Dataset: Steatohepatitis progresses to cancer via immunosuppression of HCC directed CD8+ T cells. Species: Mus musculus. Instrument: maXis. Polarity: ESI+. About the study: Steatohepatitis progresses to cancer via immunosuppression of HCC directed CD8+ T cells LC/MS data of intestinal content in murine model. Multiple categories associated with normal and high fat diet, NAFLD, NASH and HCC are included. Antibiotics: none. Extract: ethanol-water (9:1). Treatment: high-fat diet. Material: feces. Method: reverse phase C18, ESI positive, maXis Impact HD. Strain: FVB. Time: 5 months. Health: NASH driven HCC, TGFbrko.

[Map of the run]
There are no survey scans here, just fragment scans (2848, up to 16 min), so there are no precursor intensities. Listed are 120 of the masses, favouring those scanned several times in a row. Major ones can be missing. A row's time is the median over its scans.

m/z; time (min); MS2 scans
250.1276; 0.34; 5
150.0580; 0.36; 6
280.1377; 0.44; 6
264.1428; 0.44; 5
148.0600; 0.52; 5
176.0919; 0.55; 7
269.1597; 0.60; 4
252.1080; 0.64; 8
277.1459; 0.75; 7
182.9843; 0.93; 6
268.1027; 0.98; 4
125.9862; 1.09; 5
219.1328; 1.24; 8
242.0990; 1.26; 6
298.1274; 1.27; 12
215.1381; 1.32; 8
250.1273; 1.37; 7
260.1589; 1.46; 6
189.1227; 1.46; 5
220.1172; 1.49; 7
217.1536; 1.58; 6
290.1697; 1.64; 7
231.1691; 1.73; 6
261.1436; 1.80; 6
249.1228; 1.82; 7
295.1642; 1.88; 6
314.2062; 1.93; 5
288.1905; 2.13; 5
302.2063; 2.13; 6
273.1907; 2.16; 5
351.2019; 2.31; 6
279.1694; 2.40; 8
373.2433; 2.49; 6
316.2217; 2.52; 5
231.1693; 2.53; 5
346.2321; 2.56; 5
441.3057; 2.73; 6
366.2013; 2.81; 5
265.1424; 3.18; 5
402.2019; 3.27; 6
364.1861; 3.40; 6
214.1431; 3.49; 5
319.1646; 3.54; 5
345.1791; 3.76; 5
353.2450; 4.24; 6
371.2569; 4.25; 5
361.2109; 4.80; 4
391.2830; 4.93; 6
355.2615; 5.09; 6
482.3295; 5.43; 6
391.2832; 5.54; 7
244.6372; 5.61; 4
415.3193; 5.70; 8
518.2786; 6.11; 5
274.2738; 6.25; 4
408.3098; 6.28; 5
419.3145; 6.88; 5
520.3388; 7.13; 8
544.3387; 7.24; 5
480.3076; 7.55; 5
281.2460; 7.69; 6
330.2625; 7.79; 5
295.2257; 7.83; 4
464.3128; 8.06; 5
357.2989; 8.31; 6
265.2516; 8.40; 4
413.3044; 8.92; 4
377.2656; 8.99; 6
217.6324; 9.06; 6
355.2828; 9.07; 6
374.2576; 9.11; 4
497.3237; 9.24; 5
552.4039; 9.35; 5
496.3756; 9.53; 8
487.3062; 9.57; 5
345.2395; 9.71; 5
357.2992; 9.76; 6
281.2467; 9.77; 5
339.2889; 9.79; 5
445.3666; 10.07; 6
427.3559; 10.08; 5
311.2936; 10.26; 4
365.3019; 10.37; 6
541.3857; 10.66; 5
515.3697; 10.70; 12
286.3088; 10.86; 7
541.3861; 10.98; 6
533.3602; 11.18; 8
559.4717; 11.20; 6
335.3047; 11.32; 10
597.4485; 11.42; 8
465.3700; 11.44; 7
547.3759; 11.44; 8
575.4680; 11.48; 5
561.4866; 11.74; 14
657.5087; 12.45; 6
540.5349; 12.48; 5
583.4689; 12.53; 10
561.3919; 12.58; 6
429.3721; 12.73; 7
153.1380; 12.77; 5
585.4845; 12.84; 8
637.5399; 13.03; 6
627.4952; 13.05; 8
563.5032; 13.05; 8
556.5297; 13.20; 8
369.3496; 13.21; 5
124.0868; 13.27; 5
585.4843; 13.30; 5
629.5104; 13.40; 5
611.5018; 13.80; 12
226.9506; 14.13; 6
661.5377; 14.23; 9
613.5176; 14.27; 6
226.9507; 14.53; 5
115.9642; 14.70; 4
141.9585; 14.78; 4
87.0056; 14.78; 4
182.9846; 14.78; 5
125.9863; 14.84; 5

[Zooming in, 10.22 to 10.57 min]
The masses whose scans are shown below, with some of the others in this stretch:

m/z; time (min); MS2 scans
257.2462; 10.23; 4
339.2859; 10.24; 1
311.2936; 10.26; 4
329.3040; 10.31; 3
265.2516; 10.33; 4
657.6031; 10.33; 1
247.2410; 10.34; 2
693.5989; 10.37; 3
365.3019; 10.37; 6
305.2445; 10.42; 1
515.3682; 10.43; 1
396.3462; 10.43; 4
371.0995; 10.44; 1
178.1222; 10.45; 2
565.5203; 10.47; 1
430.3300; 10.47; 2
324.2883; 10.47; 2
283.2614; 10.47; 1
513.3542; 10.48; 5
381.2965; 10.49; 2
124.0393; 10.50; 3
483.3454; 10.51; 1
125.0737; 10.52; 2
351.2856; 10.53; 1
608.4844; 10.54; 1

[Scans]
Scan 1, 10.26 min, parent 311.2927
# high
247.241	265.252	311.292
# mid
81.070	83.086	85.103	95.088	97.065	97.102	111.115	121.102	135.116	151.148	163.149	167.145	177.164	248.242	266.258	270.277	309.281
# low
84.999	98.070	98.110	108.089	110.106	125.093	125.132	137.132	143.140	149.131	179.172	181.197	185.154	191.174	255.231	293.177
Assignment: C20H39O2+; most likely C20H38O2 as [M+H]+. No structure assigned. Confidence 0.86.
Peaks:
311.292 C20H39O2+ (precursor)
265.252 C18H33O+ (C2H6O lost)
255.231 C16H31O2+ (C4H8 lost)
247.241 C18H31+
185.154 C11H21O2+ (C9H18 lost)
163.149 C12H19+
151.148 C11H19+ (C9H20O2 lost)
149.131 C11H17+
137.132 C10H17+ (C10H22O2 lost)
135.116 C10H15+
125.132 C9H17+ (C11H22O2 lost)
121.102 C9H13+
97.102 C7H13+
97.065 C6H9O+
83.086 C6H11+
81.070 C6H9+

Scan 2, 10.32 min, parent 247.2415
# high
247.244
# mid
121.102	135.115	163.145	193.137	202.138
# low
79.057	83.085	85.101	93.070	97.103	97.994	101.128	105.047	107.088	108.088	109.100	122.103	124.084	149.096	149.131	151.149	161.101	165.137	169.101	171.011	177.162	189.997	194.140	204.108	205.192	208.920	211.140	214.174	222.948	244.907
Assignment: Tentative composition C18H31+.

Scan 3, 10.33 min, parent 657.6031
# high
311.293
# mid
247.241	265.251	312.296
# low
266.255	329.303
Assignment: Ion formula C40H81O6+; adduct and structure open. Confidence 0.99.
Peaks:
329.303 C20H41O3+
311.293 C20H39O2+
265.251 C18H33O+
247.241 C18H31+

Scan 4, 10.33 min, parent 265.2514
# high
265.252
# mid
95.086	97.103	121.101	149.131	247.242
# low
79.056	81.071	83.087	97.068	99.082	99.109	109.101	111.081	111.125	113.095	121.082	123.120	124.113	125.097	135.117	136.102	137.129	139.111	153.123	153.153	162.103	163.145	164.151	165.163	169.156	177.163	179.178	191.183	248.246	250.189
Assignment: Ion formula C18H33O+; adduct and structure open. Confidence 1.00.
Peaks:
265.252 C18H33O+ (precursor)
247.242 C18H31+ (H2O lost)
179.178 C13H23+ (C5H10O lost)
177.163 C13H21+ (C5H12O lost)
165.163 C12H21+ (C6H12O lost)
149.131 C11H17+ (C7H16O lost)
139.111 C9H15O+ (C9H18 lost)
135.117 C10H15+ (C8H18O lost)
125.097 C8H13O+ (C10H20 lost)
121.101 C9H13+ (C9H20O lost)
113.095 C7H13O+ (C11H20 lost)
111.081 C7H11O+ (C11H22 lost)
109.101 C8H13+ (C10H20O lost)
95.086 C7H11+ (C11H22O lost)
83.087 C6H11+ (C12H22O lost)

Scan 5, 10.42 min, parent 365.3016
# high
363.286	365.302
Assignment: Ion formula C21H42NaO3+; adduct and structure open. This ion alone may not settle the call.

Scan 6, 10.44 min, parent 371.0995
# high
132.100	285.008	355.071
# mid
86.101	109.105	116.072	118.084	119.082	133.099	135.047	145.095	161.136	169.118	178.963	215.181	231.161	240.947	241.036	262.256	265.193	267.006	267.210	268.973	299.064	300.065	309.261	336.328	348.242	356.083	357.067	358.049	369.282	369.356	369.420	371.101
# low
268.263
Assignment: Likely siloxane background ion. This scan alone may not settle the call. Confidence 0.93.

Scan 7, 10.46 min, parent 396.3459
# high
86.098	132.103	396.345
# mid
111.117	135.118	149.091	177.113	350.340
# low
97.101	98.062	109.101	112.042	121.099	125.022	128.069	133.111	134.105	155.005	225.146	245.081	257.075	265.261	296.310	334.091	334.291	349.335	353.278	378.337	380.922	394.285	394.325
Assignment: C24H46NO3+; most likely C24H45NO3 as [M+H]+. No structure assigned. This scan alone may not settle the call. Confidence 0.83.
Peaks:
396.345 C24H46NO3+ (precursor)
378.337 C24H44NO2+ (H2O lost)
350.340 C23H44NO+ (CH2O2 lost)
132.103 C6H14NO2+
125.022 C6H5O3+
111.117 C8H15+
109.101 C8H13+

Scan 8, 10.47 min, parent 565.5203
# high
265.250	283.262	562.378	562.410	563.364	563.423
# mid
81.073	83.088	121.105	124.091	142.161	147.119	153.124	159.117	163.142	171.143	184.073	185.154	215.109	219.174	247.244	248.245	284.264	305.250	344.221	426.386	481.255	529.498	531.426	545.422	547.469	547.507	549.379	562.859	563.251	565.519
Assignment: Tentative composition C36H69O4+. Much of the strong signal is not assigned to this ion.

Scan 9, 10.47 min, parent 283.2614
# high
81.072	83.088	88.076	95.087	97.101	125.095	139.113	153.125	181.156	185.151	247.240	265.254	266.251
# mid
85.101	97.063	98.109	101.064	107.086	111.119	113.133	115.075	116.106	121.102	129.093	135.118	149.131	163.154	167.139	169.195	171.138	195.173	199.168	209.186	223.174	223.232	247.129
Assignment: Ion formula C18H35O2+; adduct and structure open. Much of the strong signal is not assigned to this ion.

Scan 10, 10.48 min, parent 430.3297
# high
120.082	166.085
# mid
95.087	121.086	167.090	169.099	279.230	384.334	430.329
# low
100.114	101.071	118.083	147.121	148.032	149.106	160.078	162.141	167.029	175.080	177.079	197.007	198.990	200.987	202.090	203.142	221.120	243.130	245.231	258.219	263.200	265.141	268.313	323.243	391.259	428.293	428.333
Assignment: C27H44NO3+; most likely C27H43NO3 as [M+H]+. No structure assigned. This scan alone may not settle the call. Confidence 0.91.
Peaks:
430.329 C27H44NO3+ (precursor)
279.230 C18H31O2+ (C9H13NO lost)
263.200 C17H27O2+ (C10H17NO lost)
203.142 C14H19O+
166.085 C9H12NO2+

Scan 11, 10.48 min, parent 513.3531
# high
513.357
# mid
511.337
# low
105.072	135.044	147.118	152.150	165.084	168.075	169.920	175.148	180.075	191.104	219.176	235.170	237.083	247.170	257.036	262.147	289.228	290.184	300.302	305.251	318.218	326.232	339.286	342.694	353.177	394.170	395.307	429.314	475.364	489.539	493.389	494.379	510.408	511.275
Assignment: Tentative composition C30H50NaO5+.

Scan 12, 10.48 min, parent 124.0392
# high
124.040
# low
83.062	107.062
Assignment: Tentative composition C6H6NO2+.

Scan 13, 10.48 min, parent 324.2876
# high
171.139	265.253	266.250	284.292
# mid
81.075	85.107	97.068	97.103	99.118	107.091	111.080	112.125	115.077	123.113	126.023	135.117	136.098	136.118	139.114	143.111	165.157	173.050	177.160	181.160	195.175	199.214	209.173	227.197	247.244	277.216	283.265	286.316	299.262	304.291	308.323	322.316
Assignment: Tentative composition C20H38NO2+.

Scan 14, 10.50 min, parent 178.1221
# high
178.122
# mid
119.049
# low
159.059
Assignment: Ion formula C11H16NO+; adduct and structure open. This scan alone may not settle the call. Confidence 0.97.
Peaks:
178.122 C11H16NO+ (precursor)
119.049 C8H7O+ (C3H9N lost)

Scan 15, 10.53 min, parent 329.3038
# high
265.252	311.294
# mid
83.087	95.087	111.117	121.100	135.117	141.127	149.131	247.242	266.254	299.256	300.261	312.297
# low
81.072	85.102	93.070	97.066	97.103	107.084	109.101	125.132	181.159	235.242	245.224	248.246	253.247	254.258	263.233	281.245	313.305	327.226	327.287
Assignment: C20H41O3+; most likely C20H40O3 as [M+H]+. No structure assigned. Confidence 0.96. Likely class: Fatty Acyls.
Peaks:
311.294 C20H39O2+ (H2O lost)
299.256 C18H35O3+ (C2H6 lost)
281.245 C18H33O2+
265.252 C18H33O+
247.242 C18H31+
245.224 C18H29+
235.242 C17H31+
149.131 C11H17+
141.127 C9H17O+ (C11H24O2 lost)
135.117 C10H15+
121.100 C9H13+
111.117 C8H15+
109.101 C8H13+
97.066 C6H9O+
95.087 C7H11+
Candidates for C20H40O3 [M+H]+, with the chance of each:
9% ethyl 12-hydroxyoctadecanoate, CCCCCCC(O)CCCCCCCCCCC(=O)OCC
7% ethyl 10-hydroxyoctadecanoate, CCCCCCCCC(O)CCCCCCCCC(=O)OCC
6% ethyl 9-hydroxyoctadecanoate, CCCCCCCCCC(O)CCCCCCCC(=O)OCC
78% none of these

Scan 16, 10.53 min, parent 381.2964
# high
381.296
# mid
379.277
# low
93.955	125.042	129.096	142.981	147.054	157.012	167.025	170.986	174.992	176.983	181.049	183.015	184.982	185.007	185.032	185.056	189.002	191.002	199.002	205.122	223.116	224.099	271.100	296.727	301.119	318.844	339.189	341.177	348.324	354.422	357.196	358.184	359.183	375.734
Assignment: Tentative composition C21H42NaO4+. This scan alone may not settle the call.

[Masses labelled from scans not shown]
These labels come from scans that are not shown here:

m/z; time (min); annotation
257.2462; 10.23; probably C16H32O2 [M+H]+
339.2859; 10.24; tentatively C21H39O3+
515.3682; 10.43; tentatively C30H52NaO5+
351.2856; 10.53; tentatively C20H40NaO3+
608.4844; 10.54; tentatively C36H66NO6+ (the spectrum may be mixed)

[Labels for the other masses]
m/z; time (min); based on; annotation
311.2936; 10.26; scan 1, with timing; probably [M+H-H2O]+ of the molecule that gives 329.3040 (C20H40O3)
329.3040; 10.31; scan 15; probably C20H40O3 [M+H]+
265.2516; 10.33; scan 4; C18H33O+
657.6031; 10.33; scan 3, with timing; probably [2M+H]+ of the molecule that gives 329.3040 (C20H40O3)
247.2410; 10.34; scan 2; tentatively C18H31+
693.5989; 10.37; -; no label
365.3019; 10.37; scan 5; probably C21H42NaO3+
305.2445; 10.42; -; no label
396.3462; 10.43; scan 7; probably C24H45NO3 [M+H]+
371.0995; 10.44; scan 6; probably a siloxane background ion
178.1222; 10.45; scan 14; probably C11H16NO+
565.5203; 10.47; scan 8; tentatively C36H69O4+ (the spectrum may be mixed)
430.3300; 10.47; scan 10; probably C27H43NO3 [M+H]+
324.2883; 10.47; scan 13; tentatively C20H38NO2+
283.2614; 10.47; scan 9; probably C18H35O2+ (the spectrum may be mixed)
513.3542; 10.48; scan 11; tentatively C30H50NaO5+
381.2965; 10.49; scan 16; tentatively C21H42NaO4+
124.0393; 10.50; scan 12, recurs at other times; tentatively C6H6NO2+ (perhaps background, or a peak's tail)
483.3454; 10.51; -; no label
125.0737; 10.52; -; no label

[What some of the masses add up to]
- At 10.31 min, 3 masses probably come from one molecule, C20H40O3: 329.3040 [M+H]+, 311.2936 [M+H-H2O]+ and 657.6031 [2M+H]+.